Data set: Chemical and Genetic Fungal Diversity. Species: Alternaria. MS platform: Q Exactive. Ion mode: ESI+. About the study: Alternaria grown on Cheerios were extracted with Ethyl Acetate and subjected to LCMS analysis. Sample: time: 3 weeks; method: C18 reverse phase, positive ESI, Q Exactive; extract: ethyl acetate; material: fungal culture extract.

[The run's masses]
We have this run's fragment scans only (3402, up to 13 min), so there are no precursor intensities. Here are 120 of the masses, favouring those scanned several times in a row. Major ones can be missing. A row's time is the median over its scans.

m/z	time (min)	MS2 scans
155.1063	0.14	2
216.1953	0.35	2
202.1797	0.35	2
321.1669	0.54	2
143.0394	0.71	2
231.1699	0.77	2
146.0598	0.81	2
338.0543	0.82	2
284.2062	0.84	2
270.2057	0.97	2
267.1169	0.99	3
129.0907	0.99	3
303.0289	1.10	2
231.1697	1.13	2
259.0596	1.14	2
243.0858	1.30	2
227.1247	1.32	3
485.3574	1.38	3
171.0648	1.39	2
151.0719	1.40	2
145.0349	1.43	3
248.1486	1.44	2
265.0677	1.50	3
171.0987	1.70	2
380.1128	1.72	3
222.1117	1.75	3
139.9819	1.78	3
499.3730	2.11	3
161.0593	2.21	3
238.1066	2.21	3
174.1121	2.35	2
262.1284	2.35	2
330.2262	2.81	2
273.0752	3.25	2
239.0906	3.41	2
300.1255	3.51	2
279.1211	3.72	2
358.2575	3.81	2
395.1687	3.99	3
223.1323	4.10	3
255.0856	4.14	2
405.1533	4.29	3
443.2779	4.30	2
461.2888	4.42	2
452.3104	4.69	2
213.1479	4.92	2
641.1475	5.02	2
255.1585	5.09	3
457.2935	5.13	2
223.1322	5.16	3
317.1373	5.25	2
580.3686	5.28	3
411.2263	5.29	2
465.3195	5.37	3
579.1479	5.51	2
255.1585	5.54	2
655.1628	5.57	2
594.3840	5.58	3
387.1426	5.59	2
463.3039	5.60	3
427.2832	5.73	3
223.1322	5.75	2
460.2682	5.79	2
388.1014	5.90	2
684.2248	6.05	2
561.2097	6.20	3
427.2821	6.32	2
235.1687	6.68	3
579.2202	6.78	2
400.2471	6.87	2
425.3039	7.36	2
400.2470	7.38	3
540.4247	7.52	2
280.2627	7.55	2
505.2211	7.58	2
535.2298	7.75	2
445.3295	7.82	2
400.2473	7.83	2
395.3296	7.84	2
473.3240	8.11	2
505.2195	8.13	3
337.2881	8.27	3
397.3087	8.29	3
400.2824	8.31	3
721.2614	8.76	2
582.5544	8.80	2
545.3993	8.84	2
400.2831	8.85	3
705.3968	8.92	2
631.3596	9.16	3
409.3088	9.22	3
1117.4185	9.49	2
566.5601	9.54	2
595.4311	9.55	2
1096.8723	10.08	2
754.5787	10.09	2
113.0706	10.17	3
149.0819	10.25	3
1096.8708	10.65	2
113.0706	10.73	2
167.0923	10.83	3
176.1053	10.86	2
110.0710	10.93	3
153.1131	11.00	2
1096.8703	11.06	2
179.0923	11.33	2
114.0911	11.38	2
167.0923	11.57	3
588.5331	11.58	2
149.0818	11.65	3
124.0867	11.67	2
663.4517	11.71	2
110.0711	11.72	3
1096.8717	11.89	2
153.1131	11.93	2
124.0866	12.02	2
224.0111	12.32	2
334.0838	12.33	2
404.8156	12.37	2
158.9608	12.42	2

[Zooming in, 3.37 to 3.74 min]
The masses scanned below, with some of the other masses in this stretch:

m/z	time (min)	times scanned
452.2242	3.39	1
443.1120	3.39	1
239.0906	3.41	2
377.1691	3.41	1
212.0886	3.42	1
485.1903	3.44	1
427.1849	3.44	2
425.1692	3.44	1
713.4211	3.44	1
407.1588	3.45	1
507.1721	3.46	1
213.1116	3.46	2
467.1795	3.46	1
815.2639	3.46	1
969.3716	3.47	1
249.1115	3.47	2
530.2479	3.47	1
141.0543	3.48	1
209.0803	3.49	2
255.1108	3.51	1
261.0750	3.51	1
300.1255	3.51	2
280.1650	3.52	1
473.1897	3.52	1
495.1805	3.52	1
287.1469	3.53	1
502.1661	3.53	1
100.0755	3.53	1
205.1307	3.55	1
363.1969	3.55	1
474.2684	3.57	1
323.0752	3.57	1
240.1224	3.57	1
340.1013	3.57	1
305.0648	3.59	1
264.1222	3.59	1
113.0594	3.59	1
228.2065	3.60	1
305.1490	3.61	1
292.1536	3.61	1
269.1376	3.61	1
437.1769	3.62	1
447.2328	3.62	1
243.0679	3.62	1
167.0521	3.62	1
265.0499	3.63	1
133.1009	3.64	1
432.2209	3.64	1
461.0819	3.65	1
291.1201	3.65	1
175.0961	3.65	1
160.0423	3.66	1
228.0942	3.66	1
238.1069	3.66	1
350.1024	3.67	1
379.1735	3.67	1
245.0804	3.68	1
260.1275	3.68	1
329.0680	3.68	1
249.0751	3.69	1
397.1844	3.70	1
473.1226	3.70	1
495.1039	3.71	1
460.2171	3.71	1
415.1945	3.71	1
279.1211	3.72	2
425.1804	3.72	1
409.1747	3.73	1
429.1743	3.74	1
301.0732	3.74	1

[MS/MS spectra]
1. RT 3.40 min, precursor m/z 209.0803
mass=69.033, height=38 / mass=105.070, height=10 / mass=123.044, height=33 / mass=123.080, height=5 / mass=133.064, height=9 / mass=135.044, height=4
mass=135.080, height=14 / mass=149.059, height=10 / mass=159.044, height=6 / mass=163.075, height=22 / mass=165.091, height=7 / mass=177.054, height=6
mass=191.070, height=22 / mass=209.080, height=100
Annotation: Ion formula C11H13O4+; adduct and structure open.
Annotated peaks: m/z 69.033 C4H5O+ | m/z 105.070 C8H9+ | m/z 123.044 C7H7O2+ (loss of C4H6O2) | m/z 123.080 C8H11O+ (loss of C3H2O3) | m/z 133.064 C9H9O+ (loss of C2H4O3) | m/z 135.044 C8H7O2+ (loss of C3H6O2) | m/z 135.080 C9H11O+ (loss of C2H2O3) | m/z 149.059 C9H9O2+ (loss of C2H4O2) | m/z 159.044 C10H7O2+ | m/z 163.075 C10H11O2+ (loss of CH2O2) | m/z 165.091 C10H13O2+ (loss of CO2) | m/z 177.054 C10H9O3+ (loss of CH4O) | m/z 191.070 C11H11O3+ (loss of H2O) | m/z 209.080 C11H13O4+ precursor

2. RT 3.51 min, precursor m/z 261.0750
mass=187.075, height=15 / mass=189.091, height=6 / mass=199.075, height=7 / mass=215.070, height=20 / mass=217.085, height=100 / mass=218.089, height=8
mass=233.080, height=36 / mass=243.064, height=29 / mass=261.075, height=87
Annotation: Ion formula C14H13O5+; adduct and structure open.
Annotated peaks: m/z 187.075 C12H11O2+ (loss of C2H2O3) | m/z 189.091 C12H13O2+ (loss of C2O3) | m/z 199.075 C13H11O2+ (loss of CH2O3) | m/z 215.070 C13H11O3+ (loss of CH2O2) | m/z 217.085 C13H13O3+ (loss of CO2) | m/z 233.080 C13H13O4+ (loss of CO) | m/z 243.064 C14H11O4+ (loss of H2O) | m/z 261.075 C14H13O5+ precursor

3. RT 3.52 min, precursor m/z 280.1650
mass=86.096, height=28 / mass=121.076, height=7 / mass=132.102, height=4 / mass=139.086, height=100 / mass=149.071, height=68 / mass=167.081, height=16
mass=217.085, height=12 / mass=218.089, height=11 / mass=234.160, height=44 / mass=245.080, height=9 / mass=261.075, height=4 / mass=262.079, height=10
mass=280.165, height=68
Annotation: Ion C14H22N3O3+, likely [M+H]+ of C14H21N3O3; structure open. Class: Carboxylic acids and derivatives.
Annotated peaks: m/z 86.096 C5H12N+ | m/z 121.076 C7H9N2+ | m/z 132.102 C6H14NO2+ | m/z 139.086 C7H11N2O+ | m/z 149.071 C8H9N2O+ | m/z 167.081 C8H11N2O2+ | m/z 234.160 C13H20N3O+ (loss of CH2O2) | m/z 280.165 C14H22N3O3+ precursor

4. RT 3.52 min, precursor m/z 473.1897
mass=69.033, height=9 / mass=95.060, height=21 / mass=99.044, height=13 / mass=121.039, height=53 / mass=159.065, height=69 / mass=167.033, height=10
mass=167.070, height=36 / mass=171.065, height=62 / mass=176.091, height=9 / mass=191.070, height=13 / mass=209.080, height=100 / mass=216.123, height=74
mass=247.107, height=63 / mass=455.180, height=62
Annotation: Best ion formula, uncertain: C24H29N2O8+.
Annotated peaks: m/z 69.033 C4H5O+ | m/z 95.060 C5H7N2+ | m/z 99.044 C5H7O2+ | m/z 121.039 C6H5N2O+ | m/z 159.065 C7H11O4+ | m/z 167.033 C8H7O4+ | m/z 167.070 C9H11O3+ | m/z 171.065 C8H11O4+ | m/z 176.091 C7H14NO4+ | m/z 191.070 C11H11O3+ | m/z 209.080 C11H13O4+ | m/z 216.123 C10H18NO4+ | m/z 247.107 C13H15N2O3+ | m/z 455.180 C24H27N2O7+ (loss of H2O)

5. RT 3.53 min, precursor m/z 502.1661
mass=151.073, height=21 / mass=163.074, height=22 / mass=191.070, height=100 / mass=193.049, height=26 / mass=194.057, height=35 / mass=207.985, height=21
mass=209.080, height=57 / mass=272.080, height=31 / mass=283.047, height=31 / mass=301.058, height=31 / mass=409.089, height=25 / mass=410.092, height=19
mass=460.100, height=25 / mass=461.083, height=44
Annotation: Formula: undetermined. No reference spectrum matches.

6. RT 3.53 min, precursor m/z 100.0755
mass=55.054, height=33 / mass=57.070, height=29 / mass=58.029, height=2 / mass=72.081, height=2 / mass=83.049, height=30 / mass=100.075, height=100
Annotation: Ion formula C5H10NO+; adduct and structure open.
Annotated peaks: m/z 55.054 C4H7+ (loss of CH3NO) | m/z 57.070 C4H9+ (loss of HNCO) | m/z 58.029 C2H4NO+ (loss of C3H6) | m/z 72.081 C4H10N+ (loss of CO) | m/z 83.049 C5H7O+ (loss of NH3) | m/z 100.075 C5H10NO+ precursor

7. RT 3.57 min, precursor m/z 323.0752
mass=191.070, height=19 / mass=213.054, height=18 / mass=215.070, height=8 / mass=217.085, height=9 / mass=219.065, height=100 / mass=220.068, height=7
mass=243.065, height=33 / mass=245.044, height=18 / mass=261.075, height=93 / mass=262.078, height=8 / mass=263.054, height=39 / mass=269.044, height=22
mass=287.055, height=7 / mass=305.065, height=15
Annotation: Ion C15H15O8+, likely [M+H]+ of C15H14O8; structure open.
Annotated peaks: m/z 191.070 C11H11O3+ | m/z 213.054 C13H9O3+ | m/z 215.070 C13H11O3+ | m/z 217.085 C13H13O3+ | m/z 219.065 C12H11O4+ | m/z 243.065 C14H11O4+ (loss of CH4O4) | m/z 245.044 C13H9O5+ (loss of C2H6O3) | m/z 261.075 C14H13O5+ (loss of CH2O3) | m/z 263.054 C13H11O6+ (loss of C2H4O2) | m/z 269.044 C15H9O5+ (loss of 3 H2O) | m/z 287.055 C15H11O6+ (loss of 2 H2O) | m/z 305.065 C15H13O7+ (loss of H2O)
Structure candidates for C15H14O8 [M+H]+, most likely first: 0.32 COc1cc(O)c(C(=O)O)c(C2=CC(=O)OC2(C)CC(=O)O)c1 | 0.08 COc1cc(O)c2c(c1)C1(CC(=O)O)OC(=O)CC1(C)OC2=O | 0.06 COc1cc(O)c2c(c1)C(=CC(=O)O)C(C)(CC(=O)O)OC2=O | 0.54 not listed

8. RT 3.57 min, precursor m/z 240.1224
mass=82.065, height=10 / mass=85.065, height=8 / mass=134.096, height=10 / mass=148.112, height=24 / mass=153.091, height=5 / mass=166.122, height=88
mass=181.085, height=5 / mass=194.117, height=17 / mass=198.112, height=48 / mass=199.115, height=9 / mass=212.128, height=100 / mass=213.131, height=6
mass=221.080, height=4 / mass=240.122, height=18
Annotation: Ion formula C12H18NO4+; adduct and structure open.
Annotated peaks: m/z 82.065 C5H8N+ | m/z 85.065 C5H9O+ | m/z 134.096 C9H12N+ | m/z 148.112 C10H14N+ (loss of C2H4O4) | m/z 153.091 C9H13O2+ (loss of C3H5NO2) | m/z 166.122 C10H16NO+ (loss of C2H2O3) | m/z 181.085 C10H13O3+ (loss of C2H5NO) | m/z 194.117 C11H16NO2+ (loss of CH2O2) | m/z 198.112 C10H16NO3+ (loss of C2H2O) | m/z 212.128 C11H18NO3+ (loss of CO) | m/z 240.122 C12H18NO4+ precursor

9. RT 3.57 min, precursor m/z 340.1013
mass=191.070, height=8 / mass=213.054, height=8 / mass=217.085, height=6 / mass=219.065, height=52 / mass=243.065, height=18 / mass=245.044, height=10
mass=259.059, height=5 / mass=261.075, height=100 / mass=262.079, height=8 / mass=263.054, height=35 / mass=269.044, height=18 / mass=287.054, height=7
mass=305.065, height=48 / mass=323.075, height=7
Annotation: Comes out with scan 7, and together they fit one molecule, C15H14O8, as [M+H]+ there and [M+NH4]+ here. So this ion is probably C15H18NO8+.
Annotated peaks: m/z 191.070 C11H11O3+ | m/z 213.054 C13H9O3+ | m/z 217.085 C13H13O3+ | m/z 219.065 C12H11O4+ | m/z 243.065 C14H11O4+ | m/z 245.044 C13H9O5+ | m/z 259.059 C14H11O5+ | m/z 261.075 C14H13O5+ (loss of CH5NO3) | m/z 263.054 C13H11O6+ (loss of C2H7NO2) | m/z 269.044 C15H9O5+ | m/z 287.054 C15H11O6+ (loss of 2 H2O + NH3) | m/z 305.065 C15H13O7+ (loss of H2O + NH3) | m/z 323.075 C15H15O8+ (loss of NH3)

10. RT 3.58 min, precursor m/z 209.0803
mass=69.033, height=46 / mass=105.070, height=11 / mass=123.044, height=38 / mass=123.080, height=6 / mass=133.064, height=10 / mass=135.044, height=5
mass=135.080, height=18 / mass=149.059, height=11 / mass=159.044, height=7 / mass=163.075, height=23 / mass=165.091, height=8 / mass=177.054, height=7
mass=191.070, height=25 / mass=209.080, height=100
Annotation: Ion formula C11H13O4+; adduct and structure open.
Annotated peaks: m/z 69.033 C4H5O+ | m/z 105.070 C8H9+ | m/z 123.044 C7H7O2+ (loss of C4H6O2) | m/z 123.080 C8H11O+ (loss of C3H2O3) | m/z 133.064 C9H9O+ (loss of C2H4O3) | m/z 135.044 C8H7O2+ (loss of C3H6O2) | m/z 135.080 C9H11O+ (loss of C2H2O3) | m/z 149.059 C9H9O2+ (loss of C2H4O2) | m/z 159.044 C10H7O2+ | m/z 163.075 C10H11O2+ (loss of CH2O2) | m/z 165.091 C10H13O2+ (loss of CO2) | m/z 177.054 C10H9O3+ (loss of CH4O) | m/z 191.070 C11H11O3+ (loss of H2O) | m/z 209.080 C11H13O4+ precursor

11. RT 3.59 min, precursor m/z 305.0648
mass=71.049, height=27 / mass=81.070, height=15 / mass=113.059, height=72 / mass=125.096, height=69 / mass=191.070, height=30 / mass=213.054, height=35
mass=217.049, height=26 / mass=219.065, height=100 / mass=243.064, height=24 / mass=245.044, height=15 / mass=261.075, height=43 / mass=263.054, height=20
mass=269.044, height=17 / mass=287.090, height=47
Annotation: Elutes with scan 7, and the two masses fit one molecule, C15H14O8, as [M+H]+ there and [M+H-H2O]+ here. So this ion is probably C15H13O7+.
Annotated peaks: m/z 71.049 C4H7O+ | m/z 191.070 C11H11O3+ | m/z 213.054 C13H9O3+ (loss of C2H4O4) | m/z 217.049 C12H9O4+ (loss of C3H4O3) | m/z 219.065 C12H11O4+ (loss of C3H2O3) | m/z 243.064 C14H11O4+ (loss of CH2O3) | m/z 245.044 C13H9O5+ (loss of C2H4O2) | m/z 261.075 C14H13O5+ (loss of CO2) | m/z 263.054 C13H11O6+ (loss of C2H2O) | m/z 269.044 C15H9O5+ (loss of 2 H2O)

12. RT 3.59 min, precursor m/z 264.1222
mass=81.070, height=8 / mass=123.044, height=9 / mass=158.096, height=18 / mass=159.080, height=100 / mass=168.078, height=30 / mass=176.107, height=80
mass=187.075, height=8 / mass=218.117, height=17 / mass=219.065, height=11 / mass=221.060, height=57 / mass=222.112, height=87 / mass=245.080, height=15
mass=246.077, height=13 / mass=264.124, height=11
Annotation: Ion C14H18NO4+, likely [M+H]+ of C14H17NO4; structure open.
Annotated peaks: m/z 81.070 C6H9+ | m/z 123.044 C7H7O2+ | m/z 158.096 C11H12N+ | m/z 159.080 C11H11O+ | m/z 168.078 C9H12O3+• | m/z 176.107 C11H14NO+ (loss of C3H4O3) | m/z 187.075 C12H11O2+ (loss of C2H7NO2) | m/z 218.117 C13H16NO2+ (loss of CH2O2) | m/z 219.065 C12H11O4+ (loss of C2H7N) | m/z 222.112 C12H16NO3+ (loss of C2H2O) | m/z 264.124 C14H18NO4+ precursor

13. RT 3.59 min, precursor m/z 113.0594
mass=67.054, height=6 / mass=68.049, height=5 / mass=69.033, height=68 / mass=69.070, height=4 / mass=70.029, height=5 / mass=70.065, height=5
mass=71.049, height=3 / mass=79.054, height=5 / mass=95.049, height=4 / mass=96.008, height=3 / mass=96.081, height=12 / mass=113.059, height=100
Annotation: Ion formula C6H9O2+; adduct and structure open.
Annotated peaks: m/z 67.054 C5H7+ (loss of CH2O2) | m/z 69.033 C4H5O+ (loss of C2H4O) | m/z 69.070 C5H9+ (loss of CO2) | m/z 71.049 C4H7O+ (loss of C2H2O) | m/z 95.049 C6H7O+ (loss of H2O) | m/z 113.059 C6H9O2+ precursor
Structure candidates for C6H10O3 [M+H-H2O]+, most likely first: 0.39 (Hydroxyethyl)methacrylate, C=C(C)C(=O)OCCO | 0.61 not listed

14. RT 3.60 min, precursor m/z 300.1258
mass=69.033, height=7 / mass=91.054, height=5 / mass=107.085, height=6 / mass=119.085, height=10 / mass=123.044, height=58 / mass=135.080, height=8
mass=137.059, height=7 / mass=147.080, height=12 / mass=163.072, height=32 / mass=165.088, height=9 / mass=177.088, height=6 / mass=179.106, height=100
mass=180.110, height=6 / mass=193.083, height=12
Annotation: Small ions: 135.080 C9H11O+, 123.044 C7H7O2+, 119.085 C9H11+, 107.085 C8H11+, 69.033 C4H5O+. Formula: undetermined. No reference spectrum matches.

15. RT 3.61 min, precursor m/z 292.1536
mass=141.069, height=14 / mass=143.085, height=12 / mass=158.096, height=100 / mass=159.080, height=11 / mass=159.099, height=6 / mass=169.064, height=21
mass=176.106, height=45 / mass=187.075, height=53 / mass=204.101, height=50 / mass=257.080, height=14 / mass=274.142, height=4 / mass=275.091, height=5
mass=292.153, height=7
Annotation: Ion C16H22NO4+, likely [M+H]+ of C16H21NO4; structure open.
Annotated peaks: m/z 141.069 C11H9+ | m/z 143.085 C11H11+ | m/z 158.096 C11H12N+ | m/z 159.080 C11H11O+ | m/z 176.106 C11H14NO+ | m/z 187.075 C12H11O2+ | m/z 204.101 C12H14NO2+ (loss of C4H8O2) | m/z 274.142 C16H20NO3+ (loss of H2O) | m/z 292.153 C16H22NO4+ precursor

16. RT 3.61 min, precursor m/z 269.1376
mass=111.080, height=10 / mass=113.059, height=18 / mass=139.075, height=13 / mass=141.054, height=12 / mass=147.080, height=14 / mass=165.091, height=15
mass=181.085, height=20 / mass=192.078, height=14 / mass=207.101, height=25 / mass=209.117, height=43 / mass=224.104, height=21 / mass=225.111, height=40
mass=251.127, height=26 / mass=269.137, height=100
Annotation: Ion formula C14H21O5+; adduct and structure open.
Annotated peaks: m/z 111.080 C7H11O+ | m/z 113.059 C6H9O2+ | m/z 139.075 C8H11O2+ | m/z 141.054 C7H9O3+ | m/z 147.080 C10H11O+ | m/z 165.091 C10H13O2+ | m/z 181.085 C10H13O3+ (loss of C4H8O2) | m/z 192.078 C11H12O3+• | m/z 207.101 C12H15O3+ (loss of C2H6O2) | m/z 209.117 C12H17O3+ (loss of C2H4O2) | m/z 224.104 C12H16O4+• | m/z 225.111 C12H17O4+ (loss of C2H4O) | m/z 251.127 C14H19O4+ (loss of H2O) | m/z 269.137 C14H21O5+ precursor

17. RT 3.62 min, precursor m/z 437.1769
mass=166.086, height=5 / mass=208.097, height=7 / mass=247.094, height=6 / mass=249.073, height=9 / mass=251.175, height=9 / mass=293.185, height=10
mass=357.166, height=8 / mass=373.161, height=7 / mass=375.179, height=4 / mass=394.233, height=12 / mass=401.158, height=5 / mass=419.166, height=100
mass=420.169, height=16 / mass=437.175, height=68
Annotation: Best ion formula, uncertain: C20H30NaO9+.
Annotated peaks: m/z 247.094 C12H16NaO4+ | m/z 249.073 C11H14NaO5+ | m/z 357.166 C19H26NaO5+ (loss of CH4O4) | m/z 373.161 C19H26NaO6+ (loss of CH2O2 + H2O) | m/z 419.166 C20H28NaO8+ (loss of H2O) | m/z 437.175 C20H30NaO9+ precursor

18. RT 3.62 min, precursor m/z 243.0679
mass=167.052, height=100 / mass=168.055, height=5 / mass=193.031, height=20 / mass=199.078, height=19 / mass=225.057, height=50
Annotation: Ion formula C11H15O4S+; adduct and structure open.
Annotated peaks: m/z 167.052 C9H11OS+ (loss of C2H4O3) | m/z 193.031 C10H9O2S+ | m/z 199.078 C10H15O2S+ (loss of CO2) | m/z 225.057 C11H13O3S+ (loss of H2O)

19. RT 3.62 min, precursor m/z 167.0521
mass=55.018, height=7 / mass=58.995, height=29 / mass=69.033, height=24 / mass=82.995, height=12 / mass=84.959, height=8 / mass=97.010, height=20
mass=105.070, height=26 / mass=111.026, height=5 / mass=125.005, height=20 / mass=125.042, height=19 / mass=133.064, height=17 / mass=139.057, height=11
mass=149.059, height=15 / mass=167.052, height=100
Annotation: Best ion formula, uncertain: C9H11OS+.
Annotated peaks: m/z 55.018 C3H3O+ | m/z 58.995 C2H3S+ | m/z 69.033 C4H5O+ (loss of C5H6S) | m/z 82.995 C4H3S+ (loss of C5H8O) | m/z 97.010 C5H5S+ (loss of C4H6O) | m/z 105.070 C8H9+ (loss of CH2OS) | m/z 111.026 C6H7S+ (loss of C3H4O) | m/z 125.005 C6H5OS+ (loss of C3H6) | m/z 125.042 C7H9S+ (loss of C2H2O) | m/z 133.064 C9H9O+ (loss of H2S) | m/z 139.057 C8H11S+ (loss of CO) | m/z 167.052 C9H11OS+ precursor

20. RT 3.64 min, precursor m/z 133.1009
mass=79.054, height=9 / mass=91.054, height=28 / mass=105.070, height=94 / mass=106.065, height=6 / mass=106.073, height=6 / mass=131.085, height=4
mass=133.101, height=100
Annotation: Ion formula C10H13+; adduct and structure open.
Annotated peaks: m/z 79.054 C6H7+ (loss of C4H6) | m/z 91.054 C7H7+ (loss of C3H6) | m/z 105.070 C8H9+ (loss of C2H4) | m/z 133.101 C10H13+ precursor

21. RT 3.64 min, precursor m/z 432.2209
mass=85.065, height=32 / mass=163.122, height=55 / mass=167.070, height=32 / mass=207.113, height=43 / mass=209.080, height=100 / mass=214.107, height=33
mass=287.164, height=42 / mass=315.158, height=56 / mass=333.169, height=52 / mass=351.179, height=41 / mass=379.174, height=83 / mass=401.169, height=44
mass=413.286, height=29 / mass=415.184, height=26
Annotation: Best ion formula, uncertain: C20H34NO9+.
Annotated peaks: m/z 85.065 C5H9O+ | m/z 167.070 C9H11O3+ | m/z 209.080 C11H13O4+ | m/z 214.107 C10H16NO4+ | m/z 287.164 C18H23O3+ | m/z 315.158 C19H23O4+ | m/z 333.169 C19H25O5+ | m/z 351.179 C19H27O6+ | m/z 379.174 C20H27O7+ (loss of 2 H2O + NH3)

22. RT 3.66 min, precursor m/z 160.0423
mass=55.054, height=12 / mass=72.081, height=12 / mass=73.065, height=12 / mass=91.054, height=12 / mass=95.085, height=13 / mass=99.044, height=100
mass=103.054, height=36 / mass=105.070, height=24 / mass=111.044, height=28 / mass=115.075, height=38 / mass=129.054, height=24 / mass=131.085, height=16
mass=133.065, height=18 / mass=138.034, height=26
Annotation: Best ion formula, uncertain: C6H10NO2S+.

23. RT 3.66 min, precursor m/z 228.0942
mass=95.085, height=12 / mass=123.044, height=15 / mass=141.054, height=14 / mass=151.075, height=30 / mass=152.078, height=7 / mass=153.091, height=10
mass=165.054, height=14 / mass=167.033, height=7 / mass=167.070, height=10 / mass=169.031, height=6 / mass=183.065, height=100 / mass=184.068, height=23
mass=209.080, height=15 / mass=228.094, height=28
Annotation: Ion C11H15O5+, likely [M+H]+ of C11H14O5; structure open. What was isolated is the M+1 isotope of that ion.

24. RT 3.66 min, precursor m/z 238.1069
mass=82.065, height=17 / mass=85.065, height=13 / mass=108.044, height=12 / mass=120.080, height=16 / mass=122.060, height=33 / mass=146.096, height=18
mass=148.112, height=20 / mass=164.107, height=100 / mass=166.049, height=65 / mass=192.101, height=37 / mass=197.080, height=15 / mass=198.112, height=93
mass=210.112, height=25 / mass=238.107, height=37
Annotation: Ion formula C12H16NO4+; adduct and structure open.
Annotated peaks: m/z 82.065 C5H8N+ | m/z 85.065 C5H9O+ | m/z 108.044 C6H6NO+ | m/z 120.080 C8H10N+ | m/z 122.060 C7H8NO+ | m/z 146.096 C10H12N+ (loss of C2H4O4) | m/z 148.112 C10H14N+ (loss of C2H2O4) | m/z 164.107 C10H14NO+ (loss of C2H2O3) | m/z 166.049 C8H8NO3+ (loss of C4H8O) | m/z 192.101 C11H14NO2+ (loss of CH2O2) | m/z 197.080 C10H13O4+ (loss of C2H3N) | m/z 210.112 C11H16NO3+ (loss of CO) | m/z 238.107 C12H16NO4+ precursor
Structure candidates for C12H15NO4 [M+H]+, most likely first: 0.10 CC1OC(=O)C(n2c(C=O)ccc2CO)C1C | 0.90 not listed

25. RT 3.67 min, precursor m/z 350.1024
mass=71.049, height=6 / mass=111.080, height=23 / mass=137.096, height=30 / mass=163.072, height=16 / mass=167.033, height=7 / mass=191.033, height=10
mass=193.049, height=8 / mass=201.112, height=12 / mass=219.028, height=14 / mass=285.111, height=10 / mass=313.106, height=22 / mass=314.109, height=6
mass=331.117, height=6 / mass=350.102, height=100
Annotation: Small ions: 137.096 C9H13O+, 111.080 C7H11O+, 71.049 C4H7O+. Formula: undetermined. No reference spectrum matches.

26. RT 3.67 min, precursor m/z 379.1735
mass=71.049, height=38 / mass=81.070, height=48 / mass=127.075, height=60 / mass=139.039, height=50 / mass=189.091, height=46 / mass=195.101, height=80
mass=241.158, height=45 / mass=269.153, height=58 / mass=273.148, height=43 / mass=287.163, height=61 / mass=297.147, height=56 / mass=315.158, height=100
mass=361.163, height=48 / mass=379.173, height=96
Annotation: Ion formula C20H27O7+; adduct and structure open.
Annotated peaks: m/z 71.049 C4H7O+ | m/z 81.070 C6H9+ | m/z 127.075 C7H11O2+ | m/z 139.039 C7H7O3+ | m/z 189.091 C12H13O2+ | m/z 195.101 C11H15O3+ | m/z 241.158 C17H21O+ | m/z 269.153 C18H21O2+ | m/z 273.148 C17H21O3+ | m/z 287.163 C18H23O3+ (loss of C2H4O4) | m/z 297.147 C19H21O3+ | m/z 315.158 C19H23O4+ (loss of CH2O2 + H2O) | m/z 361.163 C20H25O6+ (loss of H2O) | m/z 379.173 C20H27O7+ precursor

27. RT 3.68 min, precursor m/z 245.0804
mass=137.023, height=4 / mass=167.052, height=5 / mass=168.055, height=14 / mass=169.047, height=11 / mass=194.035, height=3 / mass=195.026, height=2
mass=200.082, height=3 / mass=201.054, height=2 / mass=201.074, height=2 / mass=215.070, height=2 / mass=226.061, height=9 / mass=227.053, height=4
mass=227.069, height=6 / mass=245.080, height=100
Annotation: Ion C14H13O4+, likely [M+H]+ of C14H12O4; structure open.

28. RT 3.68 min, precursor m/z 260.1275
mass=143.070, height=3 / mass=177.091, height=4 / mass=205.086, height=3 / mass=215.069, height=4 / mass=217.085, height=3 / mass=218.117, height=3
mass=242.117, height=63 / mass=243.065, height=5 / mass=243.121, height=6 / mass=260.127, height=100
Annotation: Ion formula C15H18NO3+; adduct and structure open.
Annotated peaks: m/z 143.070 C7H11O3+ | m/z 177.091 C11H13O2+ (loss of C4H5NO) | m/z 205.086 C12H13O3+ (loss of C3H5N) | m/z 215.069 C13H11O3+ (loss of C2H7N) | m/z 217.085 C13H13O3+ (loss of C2H5N) | m/z 218.117 C13H16NO2+ (loss of C2H2O) | m/z 242.117 C15H16NO2+ (loss of H2O) | m/z 260.127 C15H18NO3+ precursor

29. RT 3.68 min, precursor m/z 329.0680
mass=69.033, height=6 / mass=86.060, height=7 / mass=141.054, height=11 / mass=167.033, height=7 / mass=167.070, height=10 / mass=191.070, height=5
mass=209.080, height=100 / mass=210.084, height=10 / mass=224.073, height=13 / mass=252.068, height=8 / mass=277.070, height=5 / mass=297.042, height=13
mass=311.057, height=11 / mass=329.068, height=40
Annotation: Ion C14H17O7S+, likely [M+H]+ of C14H16O7S; structure open.
Annotated peaks: m/z 69.033 C4H5O+ | m/z 141.054 C7H9O3+ | m/z 167.033 C8H7O4+ | m/z 167.070 C9H11O3+ | m/z 191.070 C11H11O3+ | m/z 209.080 C11H13O4+ | m/z 277.070 C14H13O6+ | m/z 297.042 C13H13O6S+ (loss of CH4O) | m/z 311.057 C14H15O6S+ (loss of H2O) | m/z 329.068 C14H17O7S+ precursor

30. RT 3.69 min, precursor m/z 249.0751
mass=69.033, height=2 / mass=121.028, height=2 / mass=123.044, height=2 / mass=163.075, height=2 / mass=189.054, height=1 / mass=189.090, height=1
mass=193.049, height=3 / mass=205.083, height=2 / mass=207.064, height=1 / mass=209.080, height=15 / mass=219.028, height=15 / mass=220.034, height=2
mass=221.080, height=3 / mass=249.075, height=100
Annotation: Ion formula C13H13O5+; adduct and structure open.
Annotated peaks: m/z 69.033 C4H5O+ | m/z 121.028 C7H5O2+ | m/z 123.044 C7H7O2+ | m/z 163.075 C10H11O2+ (loss of C3H2O3) | m/z 189.054 C11H9O3+ (loss of C2H4O2) | m/z 193.049 C10H9O4+ (loss of C3H4O) | m/z 207.064 C11H11O4+ (loss of C2H2O) | m/z 219.028 C11H7O5+ (loss of C2H6) | m/z 221.080 C12H13O4+ (loss of CO) | m/z 249.075 C13H13O5+ precursor

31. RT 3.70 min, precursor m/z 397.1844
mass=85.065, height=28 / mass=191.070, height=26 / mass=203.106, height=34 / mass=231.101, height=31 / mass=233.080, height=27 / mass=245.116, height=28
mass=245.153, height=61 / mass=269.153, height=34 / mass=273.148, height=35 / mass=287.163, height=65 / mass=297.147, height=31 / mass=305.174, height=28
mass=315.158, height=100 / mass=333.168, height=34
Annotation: Level 4: C20H28O8 | [M+H]+.
Annotated peaks: m/z 85.065 C5H9O+ | m/z 191.070 C11H11O3+ | m/z 203.106 C13H15O2+ | m/z 231.101 C14H15O3+ | m/z 233.080 C13H13O4+ | m/z 245.116 C15H17O3+ | m/z 245.153 C16H21O2+ | m/z 269.153 C18H21O2+ | m/z 273.148 C17H21O3+ | m/z 287.163 C18H23O3+ | m/z 297.147 C19H21O3+ | m/z 305.174 C18H25O4+ (loss of C2H4O4) | m/z 315.158 C19H23O4+ | m/z 333.168 C19H25O5+ (loss of CH2O2 + H2O)

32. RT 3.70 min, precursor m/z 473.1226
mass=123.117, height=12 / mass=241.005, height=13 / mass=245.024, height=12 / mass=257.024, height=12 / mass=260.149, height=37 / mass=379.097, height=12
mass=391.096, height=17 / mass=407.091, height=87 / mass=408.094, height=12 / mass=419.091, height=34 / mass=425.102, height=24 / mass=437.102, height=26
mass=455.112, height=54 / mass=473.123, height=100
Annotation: Mass differences fit H2O to 455.112, 2 H2O to 437.102, 3 H2O to 419.091. Small ions: 123.117 C9H15+. Candidate ion formulas, none certain: C15H25N2O15+, score 0.48. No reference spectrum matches.

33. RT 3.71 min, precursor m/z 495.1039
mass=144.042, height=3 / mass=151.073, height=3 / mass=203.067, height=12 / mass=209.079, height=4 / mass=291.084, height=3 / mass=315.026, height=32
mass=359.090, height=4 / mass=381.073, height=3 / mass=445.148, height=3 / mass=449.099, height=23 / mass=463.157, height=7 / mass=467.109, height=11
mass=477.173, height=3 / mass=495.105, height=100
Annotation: Best ion formula, uncertain: C27H20NaO8+.
Annotated peaks: m/z 359.090 C22H15O5+ | m/z 381.073 C22H14NaO5+ | m/z 449.099 C26H18NaO6+ (loss of CH2O2) | m/z 467.109 C26H20NaO7+ (loss of CO) | m/z 495.105 C27H20NaO8+ precursor

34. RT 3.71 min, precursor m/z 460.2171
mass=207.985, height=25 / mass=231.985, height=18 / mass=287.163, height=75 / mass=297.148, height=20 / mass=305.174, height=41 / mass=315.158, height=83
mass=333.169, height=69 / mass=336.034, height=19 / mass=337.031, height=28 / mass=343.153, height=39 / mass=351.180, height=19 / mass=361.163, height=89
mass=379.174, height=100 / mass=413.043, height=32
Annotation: Best ion formula, uncertain: C21H34NO10+.
Annotated peaks: m/z 207.985 C5H4O9+• | m/z 231.985 C7H4O9+• | m/z 287.163 C18H23O3+ | m/z 297.148 C19H21O3+ | m/z 305.174 C18H25O4+ | m/z 315.158 C19H23O4+ | m/z 333.169 C19H25O5+ | m/z 343.153 C20H23O5+ | m/z 351.180 C19H27O6+ | m/z 361.163 C20H25O6+ | m/z 379.174 C20H27O7+

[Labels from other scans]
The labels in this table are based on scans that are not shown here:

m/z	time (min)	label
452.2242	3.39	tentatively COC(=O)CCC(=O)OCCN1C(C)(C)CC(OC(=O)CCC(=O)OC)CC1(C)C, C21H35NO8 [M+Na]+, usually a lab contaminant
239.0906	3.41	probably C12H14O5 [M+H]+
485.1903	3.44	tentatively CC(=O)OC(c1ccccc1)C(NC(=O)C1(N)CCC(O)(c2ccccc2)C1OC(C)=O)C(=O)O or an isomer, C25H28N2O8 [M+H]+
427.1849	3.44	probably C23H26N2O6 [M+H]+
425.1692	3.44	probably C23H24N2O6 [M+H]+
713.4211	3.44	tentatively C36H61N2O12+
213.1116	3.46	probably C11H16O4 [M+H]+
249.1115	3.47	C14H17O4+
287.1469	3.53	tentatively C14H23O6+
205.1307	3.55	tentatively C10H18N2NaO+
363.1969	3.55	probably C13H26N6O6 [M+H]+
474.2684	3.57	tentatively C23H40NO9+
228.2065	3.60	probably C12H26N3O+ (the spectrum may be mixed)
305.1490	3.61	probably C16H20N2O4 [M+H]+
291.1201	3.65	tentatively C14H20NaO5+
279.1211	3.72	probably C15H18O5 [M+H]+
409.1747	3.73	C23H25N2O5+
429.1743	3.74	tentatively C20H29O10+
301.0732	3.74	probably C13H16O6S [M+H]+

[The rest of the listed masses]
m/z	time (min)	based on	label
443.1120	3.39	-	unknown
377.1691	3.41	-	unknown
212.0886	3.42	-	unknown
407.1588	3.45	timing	probably [M+H-H2O]+ of the molecule that gives 425.1692 (C23H24N2O6)
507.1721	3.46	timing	probably [M+Na]+ of the molecule that gives 485.1903 (C25H28N2O8)
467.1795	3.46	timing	probably [M+H-H2O]+ of the molecule that gives 485.1903 (C25H28N2O8)
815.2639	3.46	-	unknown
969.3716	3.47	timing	probably [2M+H]+ of the molecule that gives 485.1903 (C25H28N2O8)
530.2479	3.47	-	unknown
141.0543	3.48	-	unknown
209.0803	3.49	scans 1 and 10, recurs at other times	C11H13O4+ (perhaps background, or a peak's tail)
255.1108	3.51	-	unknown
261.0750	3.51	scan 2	C14H13O5+
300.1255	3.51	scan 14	unknown
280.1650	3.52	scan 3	probably C14H21N3O3 [M+H]+
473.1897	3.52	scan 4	tentatively C24H29N2O8+
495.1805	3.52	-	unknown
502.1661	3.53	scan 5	unknown
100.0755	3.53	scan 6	C5H10NO+
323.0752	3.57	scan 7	probably C15H14O8 [M+H]+
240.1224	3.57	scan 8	C12H18NO4+
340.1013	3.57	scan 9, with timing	probably [M+NH4]+ of the molecule that gives 323.0752 (C15H14O8)
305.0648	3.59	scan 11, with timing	probably [M+H-H2O]+ of the molecule that gives 323.0752 (C15H14O8)
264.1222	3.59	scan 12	probably C14H17NO4 [M+H]+
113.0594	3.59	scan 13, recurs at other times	C6H9O2+ (perhaps background, or a peak's tail)
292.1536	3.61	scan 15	probably C16H21NO4 [M+H]+
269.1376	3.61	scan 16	C14H21O5+
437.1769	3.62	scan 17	tentatively C20H30NaO9+
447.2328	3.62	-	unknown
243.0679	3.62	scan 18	C11H15O4S+
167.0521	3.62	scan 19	tentatively C9H11OS+
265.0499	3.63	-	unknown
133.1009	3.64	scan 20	C10H13+
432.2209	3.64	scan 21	tentatively C20H34NO9+
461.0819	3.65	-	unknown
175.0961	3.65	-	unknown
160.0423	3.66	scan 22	tentatively C6H10NO2S+
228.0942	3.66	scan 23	perhaps an isotope peak of C11H15O5+
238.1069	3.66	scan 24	C12H16NO4+
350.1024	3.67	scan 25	unknown
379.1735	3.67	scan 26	C20H27O7+
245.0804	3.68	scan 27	probably C14H12O4 [M+H]+
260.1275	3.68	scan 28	C15H18NO3+
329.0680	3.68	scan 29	probably C14H16O7S [M+H]+
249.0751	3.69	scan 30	C13H13O5+
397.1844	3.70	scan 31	probably C20H28O8 [M+H]+
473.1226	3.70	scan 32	unknown
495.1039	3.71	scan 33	tentatively C27H20NaO8+
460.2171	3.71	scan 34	tentatively C21H34NO10+
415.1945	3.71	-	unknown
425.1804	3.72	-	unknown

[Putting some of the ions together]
- At 3.44 min, 4 masses probably come from one molecule, tentatively CC(=O)OC(c1ccccc1)C(NC(=O)C1(N)CCC(O)(c2ccccc2)C1OC(C)=O)C(=O)O or an isomer (C25H28N2O8): 485.1903 [M+H]+, 507.1721 [M+Na]+, 467.1795 [M+H-H2O]+ and 969.3716 [2M+H]+.
- At 3.44 min, 2 masses probably come from one molecule, C23H24N2O6: 425.1692 [M+H]+ and 407.1588 [M+H-H2O]+.
- At 3.57 min, 3 masses probably come from one molecule, C15H14O8: 323.0752 [M+H]+, 340.1013 [M+NH4]+ and 305.0648 [M+H-H2O]+.